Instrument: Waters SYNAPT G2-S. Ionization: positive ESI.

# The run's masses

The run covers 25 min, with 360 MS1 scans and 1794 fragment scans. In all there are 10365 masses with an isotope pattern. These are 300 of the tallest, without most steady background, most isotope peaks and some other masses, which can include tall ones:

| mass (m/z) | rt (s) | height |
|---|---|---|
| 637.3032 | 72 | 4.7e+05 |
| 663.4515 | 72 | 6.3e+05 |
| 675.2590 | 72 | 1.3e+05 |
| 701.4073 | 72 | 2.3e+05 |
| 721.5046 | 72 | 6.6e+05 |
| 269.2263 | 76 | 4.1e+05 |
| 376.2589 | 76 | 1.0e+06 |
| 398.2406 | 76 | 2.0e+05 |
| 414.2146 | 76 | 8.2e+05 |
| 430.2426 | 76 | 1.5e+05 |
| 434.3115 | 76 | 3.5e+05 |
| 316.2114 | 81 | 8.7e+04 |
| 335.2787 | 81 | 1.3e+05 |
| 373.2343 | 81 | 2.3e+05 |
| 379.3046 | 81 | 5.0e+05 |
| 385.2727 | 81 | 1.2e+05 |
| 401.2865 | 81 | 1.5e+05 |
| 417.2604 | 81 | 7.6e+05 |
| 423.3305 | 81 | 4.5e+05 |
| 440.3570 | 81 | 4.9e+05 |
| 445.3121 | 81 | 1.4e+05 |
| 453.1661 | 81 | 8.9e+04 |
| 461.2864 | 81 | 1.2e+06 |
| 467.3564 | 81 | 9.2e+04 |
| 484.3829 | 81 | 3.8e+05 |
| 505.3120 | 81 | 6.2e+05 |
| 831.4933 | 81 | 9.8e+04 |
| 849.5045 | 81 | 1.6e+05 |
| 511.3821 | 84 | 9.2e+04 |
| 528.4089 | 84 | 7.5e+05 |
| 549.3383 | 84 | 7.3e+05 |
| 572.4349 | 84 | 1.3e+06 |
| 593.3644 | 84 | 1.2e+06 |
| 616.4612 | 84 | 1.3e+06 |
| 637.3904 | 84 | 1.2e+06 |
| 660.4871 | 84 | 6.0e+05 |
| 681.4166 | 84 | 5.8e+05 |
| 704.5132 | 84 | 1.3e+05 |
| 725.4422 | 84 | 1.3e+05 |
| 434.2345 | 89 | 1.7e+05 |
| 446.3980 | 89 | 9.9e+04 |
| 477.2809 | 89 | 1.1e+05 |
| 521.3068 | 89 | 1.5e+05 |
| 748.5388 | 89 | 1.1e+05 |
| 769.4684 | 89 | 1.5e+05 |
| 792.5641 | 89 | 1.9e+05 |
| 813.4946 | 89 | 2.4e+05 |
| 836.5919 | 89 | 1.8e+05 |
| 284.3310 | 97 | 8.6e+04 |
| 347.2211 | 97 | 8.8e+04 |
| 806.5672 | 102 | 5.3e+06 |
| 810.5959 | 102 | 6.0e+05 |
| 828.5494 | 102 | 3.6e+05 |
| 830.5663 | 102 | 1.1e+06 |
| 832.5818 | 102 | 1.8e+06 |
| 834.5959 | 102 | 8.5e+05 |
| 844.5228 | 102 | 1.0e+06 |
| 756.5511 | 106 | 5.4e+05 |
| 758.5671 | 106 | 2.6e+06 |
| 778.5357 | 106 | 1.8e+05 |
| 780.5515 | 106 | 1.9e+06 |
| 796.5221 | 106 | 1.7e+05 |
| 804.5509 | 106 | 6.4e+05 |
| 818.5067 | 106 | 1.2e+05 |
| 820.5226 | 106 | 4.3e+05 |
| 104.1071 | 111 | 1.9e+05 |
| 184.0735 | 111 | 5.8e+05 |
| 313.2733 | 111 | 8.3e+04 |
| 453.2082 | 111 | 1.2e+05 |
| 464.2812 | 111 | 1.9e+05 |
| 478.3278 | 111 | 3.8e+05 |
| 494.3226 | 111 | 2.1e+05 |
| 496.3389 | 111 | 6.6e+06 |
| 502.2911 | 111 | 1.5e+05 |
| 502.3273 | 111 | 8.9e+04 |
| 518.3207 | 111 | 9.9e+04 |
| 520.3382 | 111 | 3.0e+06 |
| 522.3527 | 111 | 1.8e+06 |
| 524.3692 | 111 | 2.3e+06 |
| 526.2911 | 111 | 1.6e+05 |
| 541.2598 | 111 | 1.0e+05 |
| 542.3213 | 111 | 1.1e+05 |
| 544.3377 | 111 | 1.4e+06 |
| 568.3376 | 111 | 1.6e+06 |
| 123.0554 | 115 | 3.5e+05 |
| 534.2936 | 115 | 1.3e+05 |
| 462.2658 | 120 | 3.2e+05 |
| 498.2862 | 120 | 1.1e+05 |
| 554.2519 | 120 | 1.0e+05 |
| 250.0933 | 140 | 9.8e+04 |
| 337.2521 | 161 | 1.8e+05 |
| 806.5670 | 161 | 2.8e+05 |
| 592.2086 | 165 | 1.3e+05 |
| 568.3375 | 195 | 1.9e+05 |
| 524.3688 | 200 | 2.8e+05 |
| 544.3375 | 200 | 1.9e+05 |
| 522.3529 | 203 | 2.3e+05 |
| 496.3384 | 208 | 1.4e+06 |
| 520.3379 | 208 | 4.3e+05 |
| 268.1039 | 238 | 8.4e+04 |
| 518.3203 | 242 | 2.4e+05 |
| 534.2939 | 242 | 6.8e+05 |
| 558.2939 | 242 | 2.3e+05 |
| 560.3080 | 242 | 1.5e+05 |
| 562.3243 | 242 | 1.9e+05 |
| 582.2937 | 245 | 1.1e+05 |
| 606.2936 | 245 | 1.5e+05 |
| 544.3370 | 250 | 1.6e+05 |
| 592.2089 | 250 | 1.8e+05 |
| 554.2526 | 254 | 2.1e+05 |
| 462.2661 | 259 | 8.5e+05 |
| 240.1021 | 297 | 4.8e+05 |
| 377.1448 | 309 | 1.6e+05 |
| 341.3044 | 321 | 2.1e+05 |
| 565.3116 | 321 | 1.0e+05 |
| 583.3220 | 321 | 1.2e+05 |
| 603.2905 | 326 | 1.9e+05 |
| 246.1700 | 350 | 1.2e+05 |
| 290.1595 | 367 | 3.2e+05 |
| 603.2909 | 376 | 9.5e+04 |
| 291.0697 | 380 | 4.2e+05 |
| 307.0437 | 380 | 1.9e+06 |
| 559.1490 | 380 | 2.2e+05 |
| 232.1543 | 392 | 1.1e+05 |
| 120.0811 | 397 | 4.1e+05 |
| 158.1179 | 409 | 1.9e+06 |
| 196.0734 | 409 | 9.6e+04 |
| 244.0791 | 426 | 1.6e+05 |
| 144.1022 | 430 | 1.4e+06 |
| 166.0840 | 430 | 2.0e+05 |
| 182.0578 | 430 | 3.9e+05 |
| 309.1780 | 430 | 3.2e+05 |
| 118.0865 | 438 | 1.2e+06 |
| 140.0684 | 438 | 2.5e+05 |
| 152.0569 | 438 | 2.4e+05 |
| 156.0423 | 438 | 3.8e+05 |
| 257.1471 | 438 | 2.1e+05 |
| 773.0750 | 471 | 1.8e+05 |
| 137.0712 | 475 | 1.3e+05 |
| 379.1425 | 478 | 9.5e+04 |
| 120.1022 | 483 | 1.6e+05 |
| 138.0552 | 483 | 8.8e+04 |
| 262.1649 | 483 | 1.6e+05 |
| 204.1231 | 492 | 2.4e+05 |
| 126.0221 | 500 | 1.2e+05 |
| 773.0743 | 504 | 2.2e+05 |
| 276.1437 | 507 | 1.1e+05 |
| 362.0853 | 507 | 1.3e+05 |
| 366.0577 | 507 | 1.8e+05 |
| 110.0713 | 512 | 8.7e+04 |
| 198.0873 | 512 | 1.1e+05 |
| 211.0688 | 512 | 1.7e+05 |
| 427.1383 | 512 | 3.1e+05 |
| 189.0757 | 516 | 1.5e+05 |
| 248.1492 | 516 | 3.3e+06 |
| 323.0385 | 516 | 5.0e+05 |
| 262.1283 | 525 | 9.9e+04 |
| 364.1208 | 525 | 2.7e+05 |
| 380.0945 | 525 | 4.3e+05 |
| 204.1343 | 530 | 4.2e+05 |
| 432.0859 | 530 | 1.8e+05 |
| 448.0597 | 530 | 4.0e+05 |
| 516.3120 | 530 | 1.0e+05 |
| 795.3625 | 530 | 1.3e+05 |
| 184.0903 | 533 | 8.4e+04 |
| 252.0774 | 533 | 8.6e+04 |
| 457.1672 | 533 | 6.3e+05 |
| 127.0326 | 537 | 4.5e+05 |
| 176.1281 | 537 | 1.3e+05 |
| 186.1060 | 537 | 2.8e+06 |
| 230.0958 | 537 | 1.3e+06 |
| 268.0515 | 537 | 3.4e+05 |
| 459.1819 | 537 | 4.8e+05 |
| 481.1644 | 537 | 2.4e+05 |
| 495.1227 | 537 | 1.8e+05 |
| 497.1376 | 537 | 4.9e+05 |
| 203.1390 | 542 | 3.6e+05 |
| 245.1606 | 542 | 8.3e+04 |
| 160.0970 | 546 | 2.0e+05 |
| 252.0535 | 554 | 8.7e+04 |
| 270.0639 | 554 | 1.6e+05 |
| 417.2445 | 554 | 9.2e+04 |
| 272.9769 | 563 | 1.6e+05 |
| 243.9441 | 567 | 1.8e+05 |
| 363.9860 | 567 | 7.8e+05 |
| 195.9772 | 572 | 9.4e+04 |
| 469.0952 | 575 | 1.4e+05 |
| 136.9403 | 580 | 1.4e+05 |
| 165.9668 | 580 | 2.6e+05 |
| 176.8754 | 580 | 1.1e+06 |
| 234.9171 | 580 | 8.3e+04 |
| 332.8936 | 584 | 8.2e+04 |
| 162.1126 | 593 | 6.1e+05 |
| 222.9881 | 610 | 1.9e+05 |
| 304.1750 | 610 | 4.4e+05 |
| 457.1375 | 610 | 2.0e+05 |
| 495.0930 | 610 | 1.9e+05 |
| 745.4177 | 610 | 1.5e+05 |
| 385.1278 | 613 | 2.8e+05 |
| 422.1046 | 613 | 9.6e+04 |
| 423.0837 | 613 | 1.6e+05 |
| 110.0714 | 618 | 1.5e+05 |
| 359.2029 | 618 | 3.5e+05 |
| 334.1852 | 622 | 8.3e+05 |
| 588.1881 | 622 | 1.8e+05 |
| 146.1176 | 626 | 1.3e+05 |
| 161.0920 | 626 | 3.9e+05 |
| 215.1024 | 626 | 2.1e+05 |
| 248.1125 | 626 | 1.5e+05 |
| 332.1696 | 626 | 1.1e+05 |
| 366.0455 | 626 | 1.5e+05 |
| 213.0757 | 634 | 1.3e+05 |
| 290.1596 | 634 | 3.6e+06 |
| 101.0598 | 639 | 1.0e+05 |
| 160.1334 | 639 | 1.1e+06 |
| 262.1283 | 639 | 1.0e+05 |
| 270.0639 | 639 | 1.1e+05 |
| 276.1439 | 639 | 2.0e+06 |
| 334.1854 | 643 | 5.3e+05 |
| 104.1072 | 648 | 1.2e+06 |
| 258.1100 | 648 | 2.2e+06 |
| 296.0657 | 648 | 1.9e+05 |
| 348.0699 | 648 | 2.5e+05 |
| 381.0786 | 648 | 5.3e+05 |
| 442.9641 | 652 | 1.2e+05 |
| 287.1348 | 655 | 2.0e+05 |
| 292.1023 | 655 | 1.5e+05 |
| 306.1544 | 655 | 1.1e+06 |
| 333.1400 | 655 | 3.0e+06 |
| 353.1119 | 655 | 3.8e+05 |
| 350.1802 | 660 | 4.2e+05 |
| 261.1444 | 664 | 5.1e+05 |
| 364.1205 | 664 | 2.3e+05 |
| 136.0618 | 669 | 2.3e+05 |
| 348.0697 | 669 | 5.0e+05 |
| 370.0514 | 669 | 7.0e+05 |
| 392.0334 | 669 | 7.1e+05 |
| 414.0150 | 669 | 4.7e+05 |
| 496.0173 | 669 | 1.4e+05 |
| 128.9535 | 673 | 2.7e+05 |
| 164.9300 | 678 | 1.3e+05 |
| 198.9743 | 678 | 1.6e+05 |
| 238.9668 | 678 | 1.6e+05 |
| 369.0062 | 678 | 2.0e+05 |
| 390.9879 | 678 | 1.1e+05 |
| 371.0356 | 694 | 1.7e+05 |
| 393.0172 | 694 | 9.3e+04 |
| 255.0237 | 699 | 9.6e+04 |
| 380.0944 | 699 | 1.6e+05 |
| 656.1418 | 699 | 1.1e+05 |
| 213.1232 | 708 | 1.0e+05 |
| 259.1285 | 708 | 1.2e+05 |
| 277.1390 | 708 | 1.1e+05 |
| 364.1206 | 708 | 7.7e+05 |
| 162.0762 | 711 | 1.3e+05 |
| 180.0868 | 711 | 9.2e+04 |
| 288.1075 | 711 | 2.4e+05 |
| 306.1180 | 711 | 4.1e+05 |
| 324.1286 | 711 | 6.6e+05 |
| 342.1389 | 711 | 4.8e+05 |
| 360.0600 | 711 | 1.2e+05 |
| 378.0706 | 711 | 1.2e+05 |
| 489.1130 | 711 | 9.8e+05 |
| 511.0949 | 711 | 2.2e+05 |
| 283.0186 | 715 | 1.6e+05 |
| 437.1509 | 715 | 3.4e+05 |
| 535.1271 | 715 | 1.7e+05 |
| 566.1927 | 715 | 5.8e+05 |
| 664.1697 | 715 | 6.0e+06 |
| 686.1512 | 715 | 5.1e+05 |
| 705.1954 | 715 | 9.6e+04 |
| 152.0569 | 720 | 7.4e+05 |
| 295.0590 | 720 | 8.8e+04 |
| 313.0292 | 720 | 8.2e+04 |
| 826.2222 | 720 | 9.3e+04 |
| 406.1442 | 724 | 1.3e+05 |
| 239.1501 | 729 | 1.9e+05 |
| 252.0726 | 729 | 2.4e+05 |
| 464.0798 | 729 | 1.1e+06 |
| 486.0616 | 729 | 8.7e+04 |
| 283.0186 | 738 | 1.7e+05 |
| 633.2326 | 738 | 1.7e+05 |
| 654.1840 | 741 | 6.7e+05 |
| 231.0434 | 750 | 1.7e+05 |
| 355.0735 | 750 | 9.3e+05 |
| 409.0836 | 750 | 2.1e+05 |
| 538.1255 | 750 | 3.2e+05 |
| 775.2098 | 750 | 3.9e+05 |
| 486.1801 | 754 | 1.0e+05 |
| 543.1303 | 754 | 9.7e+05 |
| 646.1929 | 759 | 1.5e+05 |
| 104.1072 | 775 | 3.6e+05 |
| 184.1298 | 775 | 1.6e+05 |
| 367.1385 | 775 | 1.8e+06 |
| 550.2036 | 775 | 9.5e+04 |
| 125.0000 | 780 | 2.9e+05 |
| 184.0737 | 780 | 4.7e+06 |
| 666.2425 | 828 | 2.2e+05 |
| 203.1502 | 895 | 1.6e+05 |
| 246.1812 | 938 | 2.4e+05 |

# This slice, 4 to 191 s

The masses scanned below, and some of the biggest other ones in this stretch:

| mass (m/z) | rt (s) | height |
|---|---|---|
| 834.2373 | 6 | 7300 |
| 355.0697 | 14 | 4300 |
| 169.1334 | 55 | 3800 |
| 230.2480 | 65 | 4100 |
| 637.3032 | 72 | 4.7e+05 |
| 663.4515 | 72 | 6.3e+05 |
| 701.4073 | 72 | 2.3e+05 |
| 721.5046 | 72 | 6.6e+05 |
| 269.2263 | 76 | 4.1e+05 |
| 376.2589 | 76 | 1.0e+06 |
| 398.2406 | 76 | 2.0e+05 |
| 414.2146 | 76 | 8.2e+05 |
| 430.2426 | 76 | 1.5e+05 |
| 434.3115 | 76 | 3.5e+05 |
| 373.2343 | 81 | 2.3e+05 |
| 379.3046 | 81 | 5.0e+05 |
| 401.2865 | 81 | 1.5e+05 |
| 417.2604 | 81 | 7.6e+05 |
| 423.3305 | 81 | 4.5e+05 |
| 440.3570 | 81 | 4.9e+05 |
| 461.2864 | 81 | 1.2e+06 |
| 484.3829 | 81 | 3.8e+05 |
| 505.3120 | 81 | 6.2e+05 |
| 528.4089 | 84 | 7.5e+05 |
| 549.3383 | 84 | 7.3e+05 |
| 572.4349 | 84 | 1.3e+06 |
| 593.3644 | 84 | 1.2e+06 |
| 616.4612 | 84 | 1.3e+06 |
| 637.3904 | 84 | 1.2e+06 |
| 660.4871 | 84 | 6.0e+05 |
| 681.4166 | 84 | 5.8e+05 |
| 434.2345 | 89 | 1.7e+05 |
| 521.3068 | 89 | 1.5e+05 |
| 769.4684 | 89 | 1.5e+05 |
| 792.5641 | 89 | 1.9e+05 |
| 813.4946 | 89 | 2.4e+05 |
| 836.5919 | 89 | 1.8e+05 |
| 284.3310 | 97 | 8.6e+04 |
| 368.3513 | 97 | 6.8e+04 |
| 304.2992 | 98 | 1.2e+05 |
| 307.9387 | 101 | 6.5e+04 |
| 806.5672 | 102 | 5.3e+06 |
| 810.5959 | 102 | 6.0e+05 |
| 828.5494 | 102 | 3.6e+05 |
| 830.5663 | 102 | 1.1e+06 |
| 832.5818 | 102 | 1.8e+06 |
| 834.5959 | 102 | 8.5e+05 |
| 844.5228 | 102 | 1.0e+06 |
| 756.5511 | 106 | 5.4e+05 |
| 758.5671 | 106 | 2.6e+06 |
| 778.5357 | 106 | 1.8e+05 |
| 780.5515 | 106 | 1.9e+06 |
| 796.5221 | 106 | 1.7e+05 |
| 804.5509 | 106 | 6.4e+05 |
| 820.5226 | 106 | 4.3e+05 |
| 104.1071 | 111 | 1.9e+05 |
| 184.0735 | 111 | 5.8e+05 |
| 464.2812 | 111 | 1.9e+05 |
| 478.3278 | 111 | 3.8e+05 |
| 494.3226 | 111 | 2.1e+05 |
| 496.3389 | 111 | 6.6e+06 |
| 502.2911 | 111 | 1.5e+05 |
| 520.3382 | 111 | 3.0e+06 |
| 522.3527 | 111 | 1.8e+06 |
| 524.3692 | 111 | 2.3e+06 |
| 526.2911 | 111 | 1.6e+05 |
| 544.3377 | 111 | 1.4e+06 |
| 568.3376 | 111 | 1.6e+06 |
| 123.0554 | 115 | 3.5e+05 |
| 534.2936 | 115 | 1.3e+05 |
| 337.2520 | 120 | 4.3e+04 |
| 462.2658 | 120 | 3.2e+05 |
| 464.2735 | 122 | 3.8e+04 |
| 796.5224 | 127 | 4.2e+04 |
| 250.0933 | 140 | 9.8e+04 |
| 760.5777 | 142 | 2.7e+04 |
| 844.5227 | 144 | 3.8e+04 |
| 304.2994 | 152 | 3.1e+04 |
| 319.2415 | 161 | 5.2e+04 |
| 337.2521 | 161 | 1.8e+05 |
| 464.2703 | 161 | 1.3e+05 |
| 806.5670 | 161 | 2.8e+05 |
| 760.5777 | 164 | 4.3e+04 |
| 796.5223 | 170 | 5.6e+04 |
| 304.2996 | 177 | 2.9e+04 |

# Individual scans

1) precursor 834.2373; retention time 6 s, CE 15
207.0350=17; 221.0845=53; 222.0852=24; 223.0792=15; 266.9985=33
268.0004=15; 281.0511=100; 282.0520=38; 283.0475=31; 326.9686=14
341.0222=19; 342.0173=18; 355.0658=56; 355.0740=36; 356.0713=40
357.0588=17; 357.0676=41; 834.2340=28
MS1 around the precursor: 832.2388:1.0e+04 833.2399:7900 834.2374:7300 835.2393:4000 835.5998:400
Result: Reads as siloxane background ion.

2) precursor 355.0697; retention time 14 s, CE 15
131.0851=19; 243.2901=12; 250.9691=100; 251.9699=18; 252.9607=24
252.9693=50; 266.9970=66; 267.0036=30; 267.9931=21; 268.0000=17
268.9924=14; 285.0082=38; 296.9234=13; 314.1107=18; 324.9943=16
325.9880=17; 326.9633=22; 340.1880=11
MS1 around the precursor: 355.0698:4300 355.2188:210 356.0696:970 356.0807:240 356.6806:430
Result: Low-mass fragments fit 131.0851 C10H11+.

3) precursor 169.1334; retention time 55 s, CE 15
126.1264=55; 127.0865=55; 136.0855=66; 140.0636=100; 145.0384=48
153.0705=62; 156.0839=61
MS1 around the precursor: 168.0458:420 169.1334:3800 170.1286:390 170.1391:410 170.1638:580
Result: Tentative composition C9H17N2O+. A better scan would help confirm this. Much of the strong signal is not assigned to this ion.

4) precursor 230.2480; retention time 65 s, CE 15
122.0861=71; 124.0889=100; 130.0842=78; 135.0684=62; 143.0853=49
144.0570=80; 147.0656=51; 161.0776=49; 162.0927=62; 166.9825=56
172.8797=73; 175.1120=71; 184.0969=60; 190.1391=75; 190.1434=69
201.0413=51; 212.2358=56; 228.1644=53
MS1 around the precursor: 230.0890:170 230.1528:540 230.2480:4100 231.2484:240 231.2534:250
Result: Tentative composition C14H32NO+. Much of the strong signal is not assigned to this ion.

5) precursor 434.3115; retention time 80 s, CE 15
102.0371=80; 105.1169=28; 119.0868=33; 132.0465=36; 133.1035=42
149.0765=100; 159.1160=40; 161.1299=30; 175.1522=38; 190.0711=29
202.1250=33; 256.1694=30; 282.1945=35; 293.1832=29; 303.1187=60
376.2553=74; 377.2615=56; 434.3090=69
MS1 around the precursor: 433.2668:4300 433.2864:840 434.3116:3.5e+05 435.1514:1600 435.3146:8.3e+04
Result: Low-mass fragments fit 119.0868 C9H11+.

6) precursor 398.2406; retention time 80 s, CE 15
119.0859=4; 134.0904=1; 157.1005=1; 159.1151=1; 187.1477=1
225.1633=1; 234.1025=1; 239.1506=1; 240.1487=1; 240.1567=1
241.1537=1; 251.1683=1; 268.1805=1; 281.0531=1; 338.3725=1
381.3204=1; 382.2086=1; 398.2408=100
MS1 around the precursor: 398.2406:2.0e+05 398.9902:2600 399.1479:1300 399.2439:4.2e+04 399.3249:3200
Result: Likely formula C21H33N3O3 ([M+Na]+, ion C21H33N3NaO3+). Another ion of the same compound would help confirm this.
Assigned peaks:
119.0859 C9H11+
157.1005 C12H13+
187.1477 C14H19+
225.1633 C17H21+ (C4H12N3NaO3 lost)
239.1506 C14H20N2Na+ (C7H13NO3 lost)
240.1567 C11H23NNaO3+ (C10H10N2 lost)
251.1683 C18H21N+•
382.2086 C20H29N3NaO3+ (CH4 lost)
398.2408 precursor

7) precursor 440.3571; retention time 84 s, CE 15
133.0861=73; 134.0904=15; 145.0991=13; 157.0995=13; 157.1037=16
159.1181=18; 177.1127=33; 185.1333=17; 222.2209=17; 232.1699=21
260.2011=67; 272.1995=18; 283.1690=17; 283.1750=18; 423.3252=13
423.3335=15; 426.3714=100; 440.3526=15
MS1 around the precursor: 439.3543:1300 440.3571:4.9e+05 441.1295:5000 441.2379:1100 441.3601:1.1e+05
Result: Tentative composition C22H50NO7+.

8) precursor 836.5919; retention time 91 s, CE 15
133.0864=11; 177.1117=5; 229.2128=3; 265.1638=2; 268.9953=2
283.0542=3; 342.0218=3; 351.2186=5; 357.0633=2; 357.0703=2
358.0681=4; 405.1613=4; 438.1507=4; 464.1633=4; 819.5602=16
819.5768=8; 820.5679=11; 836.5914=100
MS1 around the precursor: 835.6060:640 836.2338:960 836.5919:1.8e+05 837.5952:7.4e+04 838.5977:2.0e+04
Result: Tentative composition C40H86NO16+.

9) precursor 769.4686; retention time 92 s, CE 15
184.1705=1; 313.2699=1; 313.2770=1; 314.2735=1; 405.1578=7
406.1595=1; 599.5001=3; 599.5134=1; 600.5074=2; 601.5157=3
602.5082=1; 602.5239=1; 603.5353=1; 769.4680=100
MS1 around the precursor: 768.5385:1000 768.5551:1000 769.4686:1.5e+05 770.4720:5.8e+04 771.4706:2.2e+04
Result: Tentative composition C36H74KO14+. Another ion of the same compound would help confirm this.

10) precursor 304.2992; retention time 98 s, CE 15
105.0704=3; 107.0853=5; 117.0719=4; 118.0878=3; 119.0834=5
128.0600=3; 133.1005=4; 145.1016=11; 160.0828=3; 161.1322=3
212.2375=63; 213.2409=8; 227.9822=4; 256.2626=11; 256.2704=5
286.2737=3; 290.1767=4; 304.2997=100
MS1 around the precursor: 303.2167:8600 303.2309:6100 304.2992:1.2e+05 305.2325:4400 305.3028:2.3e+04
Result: [M]+ of C21H38N; a weak lead is Benzododecinium, CCCCCCCCCCCC[N+](C)(C)Cc1ccccc1 or something close to it. Likely class: Benzene and substituted derivatives.
Assigned peaks:
105.0704 C8H9+ (C13H29N lost)
107.0853 C8H11+ (C13H27N lost)
133.1005 C10H13+ (C11H25N lost)
145.1016 C11H13+
161.1322 C12H17+ (C9H21N lost)
212.2375 C14H30N+ (C7H8 lost)
304.2997 precursor

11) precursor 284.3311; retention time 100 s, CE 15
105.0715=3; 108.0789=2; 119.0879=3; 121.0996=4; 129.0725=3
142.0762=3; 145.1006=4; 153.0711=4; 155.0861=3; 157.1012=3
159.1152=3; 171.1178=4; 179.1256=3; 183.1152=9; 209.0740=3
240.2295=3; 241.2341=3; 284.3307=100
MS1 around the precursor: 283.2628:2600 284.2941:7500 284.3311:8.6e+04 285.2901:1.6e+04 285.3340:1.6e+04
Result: Unknown.

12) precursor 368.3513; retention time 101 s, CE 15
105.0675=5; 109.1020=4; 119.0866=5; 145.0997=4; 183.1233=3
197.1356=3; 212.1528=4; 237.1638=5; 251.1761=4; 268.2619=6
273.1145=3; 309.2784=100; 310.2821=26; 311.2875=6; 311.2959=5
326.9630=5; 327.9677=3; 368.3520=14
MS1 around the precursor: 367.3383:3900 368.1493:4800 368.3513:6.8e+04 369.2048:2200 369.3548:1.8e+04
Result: Tentative composition C23H46NO2+. A better scan would help confirm this.
Assigned peaks:
109.1020 C8H13+
119.0866 C9H11+
268.2619 C17H34NO+ (C6H12O lost)
309.2784 C20H37O2+ (C3H9N lost)
311.2959 C20H39O2+ (C3H7N lost)
368.3520 precursor

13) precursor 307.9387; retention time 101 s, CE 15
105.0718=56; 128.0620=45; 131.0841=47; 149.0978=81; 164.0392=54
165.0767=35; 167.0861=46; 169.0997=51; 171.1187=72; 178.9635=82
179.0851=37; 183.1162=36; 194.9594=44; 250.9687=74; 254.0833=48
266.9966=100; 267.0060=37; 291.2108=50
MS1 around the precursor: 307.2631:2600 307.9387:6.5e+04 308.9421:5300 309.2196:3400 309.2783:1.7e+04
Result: No confident match or formula.

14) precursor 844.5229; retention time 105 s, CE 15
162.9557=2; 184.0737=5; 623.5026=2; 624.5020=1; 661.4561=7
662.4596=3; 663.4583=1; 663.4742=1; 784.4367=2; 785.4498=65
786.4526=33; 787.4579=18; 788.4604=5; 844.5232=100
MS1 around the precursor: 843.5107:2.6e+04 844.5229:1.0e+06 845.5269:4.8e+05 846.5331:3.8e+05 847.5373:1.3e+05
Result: Tentatively the lipid PC 38:6 (C46H80NO8P, [M+K]+). Another ion of the same compound would help confirm this.
Assigned peaks:
785.4498 C43H71KO8P+ (C3H9N lost)
786.4526 C42H70KNO8P+ (C4H10 lost)
787.4579 C42H71KNO8P+•
844.5232 precursor

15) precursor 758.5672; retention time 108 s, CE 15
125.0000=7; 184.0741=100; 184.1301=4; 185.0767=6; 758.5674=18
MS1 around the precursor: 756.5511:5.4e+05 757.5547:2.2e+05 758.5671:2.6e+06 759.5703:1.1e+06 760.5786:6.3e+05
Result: Probably PC 34:2, C42H80NO8P, as [M+H]+.
Assigned peaks:
125.0000 C2H6O4P+
184.0741 C5H15NO4P+
758.5674 precursor

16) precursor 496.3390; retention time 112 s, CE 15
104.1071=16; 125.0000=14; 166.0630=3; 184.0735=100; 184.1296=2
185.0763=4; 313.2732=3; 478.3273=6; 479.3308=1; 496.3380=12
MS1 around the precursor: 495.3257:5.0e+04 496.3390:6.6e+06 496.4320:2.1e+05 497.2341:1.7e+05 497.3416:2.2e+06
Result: Lipid: LPC 16:0 (C24H50NO7P, [M+H]+).
Assigned peaks:
104.1071 C5H14NO+
125.0000 C2H6O4P+
184.0735 C5H15NO4P+
478.3273 C24H49NO6P+ (H2O lost)
496.3380 precursor

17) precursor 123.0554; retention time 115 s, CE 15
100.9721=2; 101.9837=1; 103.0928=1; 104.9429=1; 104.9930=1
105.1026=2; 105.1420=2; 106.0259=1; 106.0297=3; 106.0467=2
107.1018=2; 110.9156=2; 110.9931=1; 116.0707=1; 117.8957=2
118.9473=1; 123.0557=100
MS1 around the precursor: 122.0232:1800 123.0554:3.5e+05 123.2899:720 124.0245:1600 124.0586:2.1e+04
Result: Tentative composition C6H7N2O+. A better scan would help confirm this.

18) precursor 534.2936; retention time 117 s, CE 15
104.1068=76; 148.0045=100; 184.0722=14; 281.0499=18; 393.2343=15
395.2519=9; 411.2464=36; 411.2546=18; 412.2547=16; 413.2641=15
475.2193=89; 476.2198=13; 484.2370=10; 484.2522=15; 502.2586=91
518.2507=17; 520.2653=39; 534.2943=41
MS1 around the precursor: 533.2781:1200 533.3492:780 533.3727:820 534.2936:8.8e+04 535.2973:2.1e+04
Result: Comes out with scan 16, and the two masses fit one molecule, C24H50NO7P, as [M+H]+ there and [M+K]+ here. The ion is then C24H50KNO7P+.

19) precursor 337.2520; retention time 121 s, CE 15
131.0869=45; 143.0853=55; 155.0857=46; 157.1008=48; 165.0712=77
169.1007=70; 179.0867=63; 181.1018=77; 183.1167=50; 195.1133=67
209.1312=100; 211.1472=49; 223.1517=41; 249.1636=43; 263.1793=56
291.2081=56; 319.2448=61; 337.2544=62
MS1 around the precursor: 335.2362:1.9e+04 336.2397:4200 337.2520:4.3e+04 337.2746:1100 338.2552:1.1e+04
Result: Low-mass fragments fit 157.1008 C12H13+, 155.0857 C12H11+, 143.0853 C11H11+.

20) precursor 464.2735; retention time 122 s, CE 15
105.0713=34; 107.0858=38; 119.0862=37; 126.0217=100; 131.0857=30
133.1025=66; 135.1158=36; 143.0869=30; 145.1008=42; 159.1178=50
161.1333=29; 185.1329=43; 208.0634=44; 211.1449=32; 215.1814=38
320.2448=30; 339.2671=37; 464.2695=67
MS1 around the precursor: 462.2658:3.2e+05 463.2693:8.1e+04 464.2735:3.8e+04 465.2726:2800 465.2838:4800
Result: Low-mass fragments fit 161.1333 C12H17+, 159.1178 C12H15+, 145.1008 C11H13+, 133.1025 C10H13+, 131.0857 C10H11+, 119.0862 C9H11+, 107.0858 C8H11+.

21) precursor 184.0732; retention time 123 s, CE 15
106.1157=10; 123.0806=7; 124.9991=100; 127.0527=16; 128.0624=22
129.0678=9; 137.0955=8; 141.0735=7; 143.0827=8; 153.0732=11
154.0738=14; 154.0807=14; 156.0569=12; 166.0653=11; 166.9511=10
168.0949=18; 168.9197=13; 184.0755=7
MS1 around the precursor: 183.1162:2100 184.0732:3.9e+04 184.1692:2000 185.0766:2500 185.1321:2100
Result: Comes out with scan 16, whose fragments include this mass, so it may be a piece broken off in the ion source. From this scan alone: Ion formula C5H15NO4P+; adduct and structure open. A better scan would help confirm this.

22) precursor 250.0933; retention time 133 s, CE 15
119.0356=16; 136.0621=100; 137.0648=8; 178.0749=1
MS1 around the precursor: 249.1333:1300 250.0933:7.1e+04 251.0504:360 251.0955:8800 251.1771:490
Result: Ion formula C10H12N5O3+; adduct and structure open. A better scan would help confirm this.
Assigned peaks:
119.0356 C5H3N4+ (C5H9NO3 lost)
136.0621 C5H6N5+ (C5H6O3 lost)

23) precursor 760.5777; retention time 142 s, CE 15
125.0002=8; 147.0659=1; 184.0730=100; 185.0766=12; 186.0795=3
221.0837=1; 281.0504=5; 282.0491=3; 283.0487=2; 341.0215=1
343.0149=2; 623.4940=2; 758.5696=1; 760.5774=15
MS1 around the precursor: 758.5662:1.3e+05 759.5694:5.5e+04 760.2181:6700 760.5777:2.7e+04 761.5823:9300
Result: Likely formula C42H82NO8P ([M+H]+, ion C42H83NO8P+). Likely class: Glycerophospholipids. A better scan would help confirm this.
Assigned peaks:
125.0002 C2H6O4P+
184.0730 C5H15NO4P+
760.5774 precursor

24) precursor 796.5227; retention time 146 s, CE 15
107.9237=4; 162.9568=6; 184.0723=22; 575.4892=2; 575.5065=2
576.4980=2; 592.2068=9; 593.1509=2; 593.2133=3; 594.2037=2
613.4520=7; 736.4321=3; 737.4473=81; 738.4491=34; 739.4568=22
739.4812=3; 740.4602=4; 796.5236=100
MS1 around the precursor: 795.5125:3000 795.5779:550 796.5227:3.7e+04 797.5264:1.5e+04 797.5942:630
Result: Tentative composition C42H80KNO8P+. Another ion of the same compound would help confirm this.

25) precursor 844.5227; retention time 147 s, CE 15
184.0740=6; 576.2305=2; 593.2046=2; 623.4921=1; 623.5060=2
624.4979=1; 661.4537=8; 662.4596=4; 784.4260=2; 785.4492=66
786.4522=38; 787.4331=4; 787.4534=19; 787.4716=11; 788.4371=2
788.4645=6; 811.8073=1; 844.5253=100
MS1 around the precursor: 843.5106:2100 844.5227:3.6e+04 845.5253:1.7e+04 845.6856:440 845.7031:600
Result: Tentatively the lipid PC 38:6 (C46H80NO8P, [M+K]+). Another ion of the same compound would help confirm this.
Assigned peaks:
785.4492 C43H71KO8P+ (C3H9N lost)
786.4522 C42H70KNO8P+ (C4H10 lost)
787.4534 C42H71KNO8P+•
787.4716 C43H73KO8P+ (C3H7N lost)
788.4645 C42H72KNO8P+ (C4H8 lost)
844.5253 precursor

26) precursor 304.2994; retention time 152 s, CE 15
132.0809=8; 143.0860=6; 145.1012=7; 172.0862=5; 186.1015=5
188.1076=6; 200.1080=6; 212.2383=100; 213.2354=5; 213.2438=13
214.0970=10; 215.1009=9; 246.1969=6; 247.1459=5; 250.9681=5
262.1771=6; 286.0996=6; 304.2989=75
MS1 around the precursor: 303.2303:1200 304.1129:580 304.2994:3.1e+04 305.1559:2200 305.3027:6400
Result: [M]+ of C21H38N; a weak lead is Benzododecinium, CCCCCCCCCCCC[N+](C)(C)Cc1ccccc1 or something close to it. Likely class: Benzene and substituted derivatives.
Assigned peaks:
145.1012 C11H13+
212.2383 C14H30N+ (C7H8 lost)
304.2989 precursor

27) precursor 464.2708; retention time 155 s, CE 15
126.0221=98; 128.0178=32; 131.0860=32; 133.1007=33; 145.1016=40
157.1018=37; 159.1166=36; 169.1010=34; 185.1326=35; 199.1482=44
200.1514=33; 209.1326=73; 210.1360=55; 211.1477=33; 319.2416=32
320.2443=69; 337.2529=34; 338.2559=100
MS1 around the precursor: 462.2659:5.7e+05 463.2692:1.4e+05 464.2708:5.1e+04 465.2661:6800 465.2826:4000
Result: Low-mass fragments fit 169.1010 C13H13+, 159.1166 C12H15+, 157.1018 C12H13+, 145.1016 C11H13+, 133.1007 C10H13+, 131.0860 C10H11+.

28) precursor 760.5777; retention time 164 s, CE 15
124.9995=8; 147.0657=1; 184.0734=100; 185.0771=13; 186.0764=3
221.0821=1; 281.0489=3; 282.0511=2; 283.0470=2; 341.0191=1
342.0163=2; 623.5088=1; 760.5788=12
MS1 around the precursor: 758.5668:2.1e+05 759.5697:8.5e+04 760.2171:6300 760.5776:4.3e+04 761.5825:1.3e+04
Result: Likely formula C42H82NO8P ([M+H]+, ion C42H83NO8P+). A better scan would help confirm this.
Assigned peaks:
124.9995 C2H6O4P+
184.0734 C5H15NO4P+
760.5788 precursor

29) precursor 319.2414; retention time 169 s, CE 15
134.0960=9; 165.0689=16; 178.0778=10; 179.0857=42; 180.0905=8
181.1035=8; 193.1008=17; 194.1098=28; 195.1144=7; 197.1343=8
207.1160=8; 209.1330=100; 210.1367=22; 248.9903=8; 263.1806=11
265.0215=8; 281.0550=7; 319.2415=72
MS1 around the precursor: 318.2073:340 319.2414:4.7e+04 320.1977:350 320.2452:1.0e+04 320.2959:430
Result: Tentative composition C24H31+. May be an in-source fragment.
Assigned peaks:
165.0689 C13H9+ (C11H22 lost)
179.0857 C14H11+ (C10H20 lost)
193.1008 C15H13+ (C9H18 lost)
194.1098 C15H14+•
207.1160 C16H15+ (C8H16 lost)
209.1330 C16H17+ (C8H14 lost)
263.1806 C20H23+ (C4H8 lost)
319.2415 precursor

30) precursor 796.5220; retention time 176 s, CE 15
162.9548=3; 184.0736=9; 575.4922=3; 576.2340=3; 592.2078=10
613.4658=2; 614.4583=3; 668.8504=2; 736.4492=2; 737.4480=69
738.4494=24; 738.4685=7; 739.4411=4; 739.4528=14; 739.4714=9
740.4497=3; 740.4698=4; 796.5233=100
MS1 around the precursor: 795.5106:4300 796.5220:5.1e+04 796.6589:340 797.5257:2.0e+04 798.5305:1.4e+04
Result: Probably PC 34:2, C42H80NO8P, as [M+K]+. Another ion of the same compound would help confirm this.
Assigned peaks:
162.9548 C2H5KO4P+
737.4480 C39H71KO8P+ (C3H9N lost)
739.4528 C38H71KNO8P+•
796.5233 precursor

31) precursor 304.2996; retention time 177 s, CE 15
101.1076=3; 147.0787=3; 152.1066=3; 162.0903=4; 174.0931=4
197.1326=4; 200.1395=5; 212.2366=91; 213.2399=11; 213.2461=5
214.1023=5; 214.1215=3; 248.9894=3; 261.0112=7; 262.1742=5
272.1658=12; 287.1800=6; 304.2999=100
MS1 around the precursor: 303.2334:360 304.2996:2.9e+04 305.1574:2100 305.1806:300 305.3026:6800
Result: [M]+ of C21H38N; a weak lead is Benzododecinium, CCCCCCCCCCCC[N+](C)(C)Cc1ccccc1 or something close to it. Likely class: Benzene and substituted derivatives.
Assigned peaks:
212.2366 C14H30N+ (C7H8 lost)
304.2999 precursor

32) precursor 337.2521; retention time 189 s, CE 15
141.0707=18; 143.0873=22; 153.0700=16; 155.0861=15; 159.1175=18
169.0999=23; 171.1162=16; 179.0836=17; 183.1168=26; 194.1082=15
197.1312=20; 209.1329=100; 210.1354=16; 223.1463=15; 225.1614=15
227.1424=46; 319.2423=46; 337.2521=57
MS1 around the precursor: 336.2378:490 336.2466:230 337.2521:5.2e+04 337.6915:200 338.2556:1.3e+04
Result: Tentative composition C24H33O+. A better scan would help confirm this.
Assigned peaks:
141.0707 C11H9+ (C13H24O lost)
153.0700 C12H9+ (C12H24O lost)
155.0861 C12H11+ (C12H22O lost)
159.1175 C12H15+ (C12H18O lost)
171.1162 C13H15+ (C11H18O lost)
183.1168 C14H15+ (C10H18O lost)
194.1082 C15H14+•
209.1329 C16H17+ (C8H16O lost)
227.1424 C16H19O+ (C8H14 lost)
319.2423 C24H31+ (H2O lost)
337.2521 precursor

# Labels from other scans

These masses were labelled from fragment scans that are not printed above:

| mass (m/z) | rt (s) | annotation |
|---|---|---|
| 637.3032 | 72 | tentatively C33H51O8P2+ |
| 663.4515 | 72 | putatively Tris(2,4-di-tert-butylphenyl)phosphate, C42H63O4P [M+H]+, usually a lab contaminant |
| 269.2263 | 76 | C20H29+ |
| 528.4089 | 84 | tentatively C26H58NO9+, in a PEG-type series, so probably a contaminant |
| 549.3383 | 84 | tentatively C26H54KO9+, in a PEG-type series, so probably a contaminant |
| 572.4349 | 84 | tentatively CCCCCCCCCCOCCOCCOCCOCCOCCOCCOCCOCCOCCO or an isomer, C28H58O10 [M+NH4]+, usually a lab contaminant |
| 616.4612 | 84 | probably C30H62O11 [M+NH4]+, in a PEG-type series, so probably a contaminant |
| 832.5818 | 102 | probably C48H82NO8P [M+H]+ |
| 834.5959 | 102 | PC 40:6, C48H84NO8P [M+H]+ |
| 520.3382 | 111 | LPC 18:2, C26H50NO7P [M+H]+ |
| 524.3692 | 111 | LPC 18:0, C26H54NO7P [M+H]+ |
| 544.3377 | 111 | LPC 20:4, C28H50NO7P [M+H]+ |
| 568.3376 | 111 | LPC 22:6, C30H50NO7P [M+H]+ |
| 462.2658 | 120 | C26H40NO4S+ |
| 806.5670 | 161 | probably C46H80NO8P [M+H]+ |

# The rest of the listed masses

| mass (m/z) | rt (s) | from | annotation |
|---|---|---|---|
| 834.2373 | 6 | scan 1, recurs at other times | probably a siloxane background ion (perhaps background, or a peak's tail) |
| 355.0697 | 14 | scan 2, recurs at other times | unlabelled (perhaps background, or a peak's tail) |
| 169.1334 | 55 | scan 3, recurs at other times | tentatively C9H17N2O+ (the spectrum may be mixed) (perhaps background, or a peak's tail) |
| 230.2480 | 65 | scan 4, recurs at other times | tentatively C14H32NO+ (the spectrum may be mixed) (perhaps background, or a peak's tail) |
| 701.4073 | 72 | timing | probably [M+K]+ of the molecule that gives 663.4515 (putatively Tris(2,4-di-tert-butylphenyl)phosphate), usually a lab contaminant |
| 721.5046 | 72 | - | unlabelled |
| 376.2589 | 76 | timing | probably [M+H]+ of the molecule that gives 398.2406 (C21H33N3O3) |
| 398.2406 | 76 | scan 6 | probably C21H33N3O3 [M+Na]+ |
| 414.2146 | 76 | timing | probably [M+K]+ of the molecule that gives 398.2406 (C21H33N3O3) |
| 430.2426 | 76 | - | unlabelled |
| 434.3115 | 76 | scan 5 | unlabelled |
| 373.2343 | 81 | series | probably an ethoxylated polymer, in a series 44.026 Da apart in neutral mass |
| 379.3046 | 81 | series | probably an ethoxylated polymer, in a series 44.026 Da apart in neutral mass |
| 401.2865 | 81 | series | probably an ethoxylated polymer, in a series 44.026 Da apart in neutral mass |
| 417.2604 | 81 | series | probably an ethoxylated polymer, in a series 44.026 Da apart in neutral mass |
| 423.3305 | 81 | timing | probably [M+H]+ of the molecule that gives 440.3570 (tentatively C22H46O7), in a PEG-type series, so probably a contaminant |
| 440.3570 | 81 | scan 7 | tentatively C22H50NO7+, which with 423.3305 and 461.2864 fits [M+NH4]+ of C22H46O7, in a PEG-type series, so probably a contaminant |
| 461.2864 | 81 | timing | probably [M+K]+ of the molecule that gives 440.3570 (tentatively C22H46O7), in a PEG-type series, so probably a contaminant |
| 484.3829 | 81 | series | probably an ethoxylated polymer, in a series 44.026 Da apart in neutral mass |
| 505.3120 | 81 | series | probably an ethoxylated polymer, in a series 44.026 Da apart in neutral mass |
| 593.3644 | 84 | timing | probably [M+K]+ of the molecule that gives 572.4349 (tentatively CCCCCCCCCCOCCOCCOCCOCCOCCOCCOCCOCCOCCO or an isomer), usually a lab contaminant |
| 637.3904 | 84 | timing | probably [M+K]+ of the molecule that gives 616.4612 (C30H62O11), in a PEG-type series, so probably a contaminant |
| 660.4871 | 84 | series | probably an ethoxylated polymer, in a series 44.026 Da apart in neutral mass |
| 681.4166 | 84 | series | probably an ethoxylated polymer, in a series 44.026 Da apart in neutral mass |
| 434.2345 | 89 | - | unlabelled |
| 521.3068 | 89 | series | probably an ethoxylated polymer, in a series 44.026 Da apart in neutral mass |
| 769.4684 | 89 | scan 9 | tentatively C36H74KO14+, in a PEG-type series, so probably a contaminant |
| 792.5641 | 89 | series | probably an ethoxylated polymer, in a series 44.026 Da apart in neutral mass |
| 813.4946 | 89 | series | probably an ethoxylated polymer, in a series 44.026 Da apart in neutral mass |
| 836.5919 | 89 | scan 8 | tentatively C40H86NO16+, in a PEG-type series, so probably a contaminant |
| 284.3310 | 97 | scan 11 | unlabelled |
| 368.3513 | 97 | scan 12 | tentatively C23H46NO2+ |
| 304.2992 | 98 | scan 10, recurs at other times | tentatively Benzododecinium or an isomer, C21H38N [M]+, usually a lab contaminant (perhaps background, or a peak's tail) |
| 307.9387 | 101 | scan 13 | unlabelled |
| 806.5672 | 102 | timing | probably [M+H]+ of the molecule that gives 844.5228 (tentatively PC 38:6) |
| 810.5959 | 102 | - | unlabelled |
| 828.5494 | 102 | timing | probably [M+Na]+ of the molecule that gives 844.5228 (tentatively PC 38:6) |
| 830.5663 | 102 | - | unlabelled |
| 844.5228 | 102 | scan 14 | tentatively PC 38:6, C46H80NO8P [M+K]+ |
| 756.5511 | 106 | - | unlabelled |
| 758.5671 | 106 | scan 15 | likely PC 34:2, C42H80NO8P [M+H]+ |
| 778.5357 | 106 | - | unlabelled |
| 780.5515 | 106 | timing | probably [M+Na]+ of the molecule that gives 758.5671 (likely PC 34:2) |
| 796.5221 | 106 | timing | probably [M+K]+ of the molecule that gives 758.5671 (likely PC 34:2) |
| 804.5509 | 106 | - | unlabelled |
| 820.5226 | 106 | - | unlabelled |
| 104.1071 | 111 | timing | probably an in-source fragment of the molecule that gives 496.3389 (LPC 16:0) |
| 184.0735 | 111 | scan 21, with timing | C5H15NO4P+, probably an in-source fragment of the molecule that gives 496.3389 (LPC 16:0) |
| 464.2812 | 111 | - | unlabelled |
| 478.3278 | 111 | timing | probably [M+H-H2O]+ of the molecule that gives 496.3389 (LPC 16:0) |
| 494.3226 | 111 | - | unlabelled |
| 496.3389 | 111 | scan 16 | LPC 16:0, C24H50NO7P [M+H]+ |
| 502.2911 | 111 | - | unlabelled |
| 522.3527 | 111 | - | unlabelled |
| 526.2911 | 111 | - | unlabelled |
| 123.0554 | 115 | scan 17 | tentatively C6H7N2O+ |
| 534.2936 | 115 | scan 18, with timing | probably [M+K]+ of the molecule that gives 496.3389 (LPC 16:0) |
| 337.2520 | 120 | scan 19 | unlabelled |
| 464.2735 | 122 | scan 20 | unlabelled |
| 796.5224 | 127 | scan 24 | tentatively C42H80KNO8P+ |
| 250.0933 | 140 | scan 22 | probably C10H12N5O3+ |
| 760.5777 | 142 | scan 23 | probably C42H82NO8P [M+H]+ |
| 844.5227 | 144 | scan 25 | tentatively PC 38:6, C46H80NO8P [M+K]+ |
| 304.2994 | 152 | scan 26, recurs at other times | tentatively Benzododecinium or an isomer, C21H38N [M]+, usually a lab contaminant (perhaps background, or a peak's tail) |
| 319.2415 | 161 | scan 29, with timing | C24H31+, probably an in-source fragment of the molecule that gives 337.2521 (tentatively C24H33O+) |
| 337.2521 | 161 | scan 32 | tentatively C24H33O+ |
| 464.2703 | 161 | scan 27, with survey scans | probably an isotope peak of 462.2659 |
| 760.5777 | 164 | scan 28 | probably C42H82NO8P [M+H]+ |
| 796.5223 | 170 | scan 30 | likely PC 34:2, C42H80NO8P [M+K]+ |
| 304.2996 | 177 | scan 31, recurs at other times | tentatively Benzododecinium or an isomer, C21H38N [M]+, usually a lab contaminant (perhaps background, or a peak's tail) |

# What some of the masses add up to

- At 72 s, 2 masses probably come from one molecule, putatively Tris(2,4-di-tert-butylphenyl)phosphate (C42H63O4P), usually a lab contaminant: 663.4515 [M+H]+ and 701.4073 [M+K]+.
- At 76 s, 3 masses probably come from one molecule, C21H33N3O3: 398.2406 [M+Na]+, 376.2589 [M+H]+ and 414.2146 [M+K]+.
- At 81 s, 3 masses probably come from one molecule, C22H46O7, in a PEG-type series, so probably a contaminant: 440.3570 [M+NH4]+, 423.3305 [M+H]+ and 461.2864 [M+K]+.
- At 84 s, 2 masses probably come from one molecule, tentatively CCCCCCCCCCOCCOCCOCCOCCOCCOCCOCCOCCOCCO or an isomer (C28H58O10), usually a lab contaminant: 572.4349 [M+NH4]+ and 593.3644 [M+K]+.
- At 84 s, 2 masses probably come from one molecule, C30H62O11, in a PEG-type series, so probably a contaminant: 616.4612 [M+NH4]+ and 637.3904 [M+K]+.
- At 102 s, 3 masses probably come from one molecule, tentatively PC 38:6 (C46H80NO8P): 844.5228 [M+K]+, 806.5672 [M+H]+ and 828.5494 [M+Na]+.
- At 106 s, 3 masses probably come from one molecule, likely PC 34:2 (C42H80NO8P): 758.5671 [M+H]+, 780.5515 [M+Na]+ and 796.5221 [M+K]+.
- At 111 s, 5 masses probably come from one molecule, LPC 16:0 (C24H50NO7P): 496.3389 [M+H]+, 534.2936 [M+K]+, 478.3278 [M+H-H2O]+, 104.1071 fragment and 184.0735 fragment.